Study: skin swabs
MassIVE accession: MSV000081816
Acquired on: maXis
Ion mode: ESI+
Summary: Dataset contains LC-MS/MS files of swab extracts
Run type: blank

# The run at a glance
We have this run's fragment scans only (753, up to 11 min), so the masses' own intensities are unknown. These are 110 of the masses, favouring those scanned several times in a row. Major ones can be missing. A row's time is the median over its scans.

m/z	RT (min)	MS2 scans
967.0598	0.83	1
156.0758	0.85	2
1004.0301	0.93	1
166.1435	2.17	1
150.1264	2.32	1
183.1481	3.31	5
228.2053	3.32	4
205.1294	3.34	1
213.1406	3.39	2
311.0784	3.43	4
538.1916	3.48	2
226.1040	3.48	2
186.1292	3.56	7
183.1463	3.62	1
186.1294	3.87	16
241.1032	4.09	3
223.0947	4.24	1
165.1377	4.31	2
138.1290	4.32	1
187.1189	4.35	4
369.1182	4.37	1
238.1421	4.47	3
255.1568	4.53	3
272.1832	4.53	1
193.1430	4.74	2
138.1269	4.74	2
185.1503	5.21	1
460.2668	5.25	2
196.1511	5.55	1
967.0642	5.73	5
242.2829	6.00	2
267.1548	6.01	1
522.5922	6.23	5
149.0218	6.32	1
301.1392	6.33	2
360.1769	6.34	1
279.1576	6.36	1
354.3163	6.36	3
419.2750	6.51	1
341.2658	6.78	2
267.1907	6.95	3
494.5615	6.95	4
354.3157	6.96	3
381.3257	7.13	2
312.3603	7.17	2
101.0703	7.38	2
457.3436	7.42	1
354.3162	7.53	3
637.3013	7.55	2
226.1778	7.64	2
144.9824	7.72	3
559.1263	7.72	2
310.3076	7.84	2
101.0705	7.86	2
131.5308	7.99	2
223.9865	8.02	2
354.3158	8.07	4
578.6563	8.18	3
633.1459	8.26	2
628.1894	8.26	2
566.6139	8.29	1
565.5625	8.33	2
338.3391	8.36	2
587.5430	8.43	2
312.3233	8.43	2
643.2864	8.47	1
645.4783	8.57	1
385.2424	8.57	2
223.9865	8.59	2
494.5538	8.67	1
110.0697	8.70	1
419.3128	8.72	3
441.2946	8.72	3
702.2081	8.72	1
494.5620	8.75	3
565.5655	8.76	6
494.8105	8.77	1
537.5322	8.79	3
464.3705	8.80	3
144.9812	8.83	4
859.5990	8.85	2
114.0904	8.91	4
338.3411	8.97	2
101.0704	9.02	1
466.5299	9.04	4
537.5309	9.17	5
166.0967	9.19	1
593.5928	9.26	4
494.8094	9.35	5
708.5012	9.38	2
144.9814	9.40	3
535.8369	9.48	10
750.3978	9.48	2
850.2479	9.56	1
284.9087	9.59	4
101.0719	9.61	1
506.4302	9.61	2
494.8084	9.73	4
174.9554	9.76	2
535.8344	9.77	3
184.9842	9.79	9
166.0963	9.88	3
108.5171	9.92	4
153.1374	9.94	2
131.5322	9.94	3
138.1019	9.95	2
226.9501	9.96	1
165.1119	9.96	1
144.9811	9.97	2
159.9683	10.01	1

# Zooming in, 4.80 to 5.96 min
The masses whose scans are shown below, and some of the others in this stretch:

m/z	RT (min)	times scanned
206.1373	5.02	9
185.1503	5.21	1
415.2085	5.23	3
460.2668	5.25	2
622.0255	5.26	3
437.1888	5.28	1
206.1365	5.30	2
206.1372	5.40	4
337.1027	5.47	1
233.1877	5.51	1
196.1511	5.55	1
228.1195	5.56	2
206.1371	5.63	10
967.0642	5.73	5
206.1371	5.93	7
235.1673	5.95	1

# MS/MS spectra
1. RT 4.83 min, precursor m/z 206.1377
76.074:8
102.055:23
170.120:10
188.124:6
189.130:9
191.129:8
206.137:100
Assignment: [M+H]+ of C9H19NO4; probably Dexpanthenol, CC(C)(CO)C(O)C(=O)NCCCO or a near isomer.

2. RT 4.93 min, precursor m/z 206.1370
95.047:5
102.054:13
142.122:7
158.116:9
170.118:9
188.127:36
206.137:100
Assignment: Neutral losses: H2O to 188.127, CH2O2 + H2O to 142.122. Likely Dexpanthenol, CC(C)(CO)C(O)C(=O)NCCCO (C9H19NO4, [M+H]+). Class: Fatty Acyls.
Structure candidates for C9H19NO4 [M+H]+, most likely first:
- Dexpanthenol, CC(C)(CO)C(O)C(=O)NCCCO (89%)
- none of these (11%)

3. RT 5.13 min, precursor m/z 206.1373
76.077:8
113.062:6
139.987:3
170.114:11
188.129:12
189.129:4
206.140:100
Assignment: The ion is C9H20NO4+. A better scan would help confirm this.

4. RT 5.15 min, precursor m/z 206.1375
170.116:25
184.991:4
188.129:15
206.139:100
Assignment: The ion is C9H20NO4+.
Structure candidates for C9H19NO4 [M+H]+, most likely first:
- Dexpanthenol, CC(C)(CO)C(O)C(=O)NCCCO (7%)
- CCCC(O)C1NC(CO)C(O)C1O (7%)
- 2-propylazepane-3,4,5,6-tetrol, CCCC1NCC(O)C(O)C(O)C1O (7%)
- 2-(hydroxymethyl)-6-propylpiperidine-3,4,5-triol, CCCC1NC(CO)C(O)C(O)C1O (6%)
- none of these (73%)

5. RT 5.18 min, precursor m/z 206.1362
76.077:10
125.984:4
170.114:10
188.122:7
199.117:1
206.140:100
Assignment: Neutral losses: 2 H2O to 170.114. The ion is C9H20NO4+. A better scan would help confirm this.

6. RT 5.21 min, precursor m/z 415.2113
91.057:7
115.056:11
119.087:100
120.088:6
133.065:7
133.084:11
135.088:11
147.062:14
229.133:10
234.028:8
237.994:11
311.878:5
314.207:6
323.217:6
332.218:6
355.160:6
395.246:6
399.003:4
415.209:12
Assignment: Best ion formula, uncertain: C24H31O6+.

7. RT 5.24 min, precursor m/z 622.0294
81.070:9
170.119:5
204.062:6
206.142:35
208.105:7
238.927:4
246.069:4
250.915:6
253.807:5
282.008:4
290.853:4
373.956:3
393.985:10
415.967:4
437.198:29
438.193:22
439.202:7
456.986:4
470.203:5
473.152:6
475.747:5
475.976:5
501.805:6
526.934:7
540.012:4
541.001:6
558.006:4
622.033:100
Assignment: Neutral losses: C6H10O4 to 475.976. Fragments with one fitting formula: 81.070 C6H9+. No confident formula. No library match.

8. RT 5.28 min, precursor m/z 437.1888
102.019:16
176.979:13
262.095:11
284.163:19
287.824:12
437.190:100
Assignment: Best ion formula, uncertain: C24H30NaO6+. Another ion of the same compound would help confirm this.

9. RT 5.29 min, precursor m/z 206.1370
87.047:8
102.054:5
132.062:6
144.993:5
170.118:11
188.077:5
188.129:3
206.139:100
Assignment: Tentatively Dexpanthenol, CC(C)(CO)C(O)C(=O)NCCCO (C9H19NO4, [M+H]+).

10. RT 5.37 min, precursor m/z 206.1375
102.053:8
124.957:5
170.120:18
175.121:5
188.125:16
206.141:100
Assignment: Neutral losses: H2O to 188.125. The ion is C9H20NO4+. A better scan would help confirm this.

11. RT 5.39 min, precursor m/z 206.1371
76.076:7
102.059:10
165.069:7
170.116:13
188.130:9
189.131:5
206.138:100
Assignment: Neutral losses: 2 H2O to 170.116. The ion is C9H20NO4+. A better scan would help confirm this.

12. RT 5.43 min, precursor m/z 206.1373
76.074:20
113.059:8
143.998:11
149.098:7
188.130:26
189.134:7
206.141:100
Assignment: Likely formula C9H19NO4 ([M+H]+, ion C9H20NO4+).

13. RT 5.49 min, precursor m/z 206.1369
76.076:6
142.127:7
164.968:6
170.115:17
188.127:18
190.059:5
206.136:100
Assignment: Neutral losses: H2O to 188.127, 2 H2O to 170.115. The ion is C9H20NO4+. A better scan would help confirm this.

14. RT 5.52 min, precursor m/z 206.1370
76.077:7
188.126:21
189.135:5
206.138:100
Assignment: Neutral losses: H2O to 188.126. Peaks explained: 188.126 C9H18NO3+, 76.077 C3H10NO+. [M+H]+ of C9H19NO4; probably Dexpanthenol, CC(C)(CO)C(O)C(=O)NCCCO or a near isomer. Class: Fatty Acyls.
Structure candidates for C9H19NO4 [M+H]+, most likely first:
- Dexpanthenol, CC(C)(CO)C(O)C(=O)NCCCO (38%)
- 2,4-dihydroxy-N-(3-hydroxypropyl)-2,3-dimethylbutanamide, CC(CO)C(C)(O)C(=O)NCCCO (5%)
- CC(O)CNC(=O)C(O)C(C)(C)CO (in silico) (3%)
- none of these (54%)

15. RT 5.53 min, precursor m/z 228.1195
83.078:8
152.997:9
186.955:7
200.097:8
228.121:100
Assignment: The ion is C9H19NNaO4+. Another ion of the same compound would help confirm this.

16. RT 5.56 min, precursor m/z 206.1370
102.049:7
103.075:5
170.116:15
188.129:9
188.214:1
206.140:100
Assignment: Neutral losses: 2 H2O to 170.116. Tentatively Dexpanthenol, CC(C)(CO)C(O)C(=O)NCCCO or a related isomer (C9H19NO4, [M+H]+).
Structure candidates for C9H19NO4 [M+H]+, most likely first:
- Dexpanthenol, CC(C)(CO)C(O)C(=O)NCCCO (18%)
- none of these (82%)

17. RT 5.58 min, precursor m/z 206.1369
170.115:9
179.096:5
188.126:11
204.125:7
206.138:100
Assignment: Neutral losses: H2O to 188.126, 2 H2O to 170.115. Likely formula C9H19NO4 ([M+H]+, ion C9H20NO4+). A better scan would help confirm this.
Structure candidates for C9H19NO4 [M+H]+, most likely first:
- 6-(2,3-dihydroxypropylamino)hexanoic acid, O=C(O)CCCCCNCC(O)CO (16%)
- CC(NCCCCCC(=O)O)C(O)O (6%)
- Dexpanthenol, CC(C)(CO)C(O)C(=O)NCCCO (3%)
- none of these (75%)

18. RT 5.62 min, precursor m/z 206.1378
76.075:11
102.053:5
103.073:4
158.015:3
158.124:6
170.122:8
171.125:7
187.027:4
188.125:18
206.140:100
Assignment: The ion is C9H20NO4+. A better scan would help confirm this.

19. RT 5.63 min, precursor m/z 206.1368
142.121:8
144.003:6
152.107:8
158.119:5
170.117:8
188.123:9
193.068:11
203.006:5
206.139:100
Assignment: Neutral losses: 3 H2O to 152.107, CH2O2 + H2O to 142.121. The ion is C9H20NO4+. A better scan would help confirm this.

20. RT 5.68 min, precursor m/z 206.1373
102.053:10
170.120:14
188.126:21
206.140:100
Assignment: C9H19NO4, seen as [M+H]+; assigned to Dexpanthenol, CC(C)(CO)C(O)C(=O)NCCCO. Class: Fatty Acyls.
Structure candidates for C9H19NO4 [M+H]+, most likely first:
- Dexpanthenol, CC(C)(CO)C(O)C(=O)NCCCO (93%)
- none of these (7%)

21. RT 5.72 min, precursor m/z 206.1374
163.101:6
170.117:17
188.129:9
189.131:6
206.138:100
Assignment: Fragments: 188.129 C9H18NO3+, 170.117 C9H16NO2+. The ion is C9H20NO4+.
Structure candidates for C9H19NO4 [M+H]+, most likely first:
- Dexpanthenol, CC(C)(CO)C(O)C(=O)NCCCO (7%)
- 2-propylazepane-3,4,5,6-tetrol, CCCC1NCC(O)C(O)C(O)C1O (7%)
- CCCC(O)C1NC(CO)C(O)C1O (7%)
- 2-(hydroxymethyl)-6-propylpiperidine-3,4,5-triol, CCCC1NC(CO)C(O)C(O)C1O (7%)
- none of these (72%)

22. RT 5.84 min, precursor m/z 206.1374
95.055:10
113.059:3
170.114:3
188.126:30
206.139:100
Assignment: Neutral losses: H2O to 188.126. Assigned product ions: 188.126 C9H18NO3+, 113.059 C6H9O2+. Likely formula C9H19NO4 ([M+H]+, ion C9H20NO4+).

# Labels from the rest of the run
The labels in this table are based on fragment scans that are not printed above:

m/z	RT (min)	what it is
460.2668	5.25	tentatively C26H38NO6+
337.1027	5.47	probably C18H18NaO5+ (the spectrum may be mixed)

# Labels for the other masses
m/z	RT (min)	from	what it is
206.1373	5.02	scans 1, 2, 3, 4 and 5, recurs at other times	likely Dexpanthenol or an isomer, C9H19NO4 [M+H]+ (perhaps background, or a peak's tail)
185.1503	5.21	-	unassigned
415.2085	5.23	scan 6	tentatively C24H31O6+
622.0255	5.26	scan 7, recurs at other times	unassigned (perhaps background, or a peak's tail)
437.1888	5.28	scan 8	tentatively C24H30NaO6+
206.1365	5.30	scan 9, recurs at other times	tentatively Dexpanthenol, C9H19NO4 [M+H]+ (perhaps background, or a peak's tail)
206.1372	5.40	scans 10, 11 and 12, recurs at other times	probably C9H19NO4 [M+H]+ (perhaps background, or a peak's tail)
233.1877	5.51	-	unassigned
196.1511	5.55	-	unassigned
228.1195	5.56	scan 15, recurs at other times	probably C9H19NNaO4+ (perhaps background, or a peak's tail)
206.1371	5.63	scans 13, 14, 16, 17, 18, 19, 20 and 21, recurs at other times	likely Dexpanthenol or an isomer, C9H19NO4 [M+H]+ (perhaps background, or a peak's tail)
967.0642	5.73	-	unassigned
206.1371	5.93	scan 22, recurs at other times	probably C9H19NO4 [M+H]+ (perhaps background, or a peak's tail)
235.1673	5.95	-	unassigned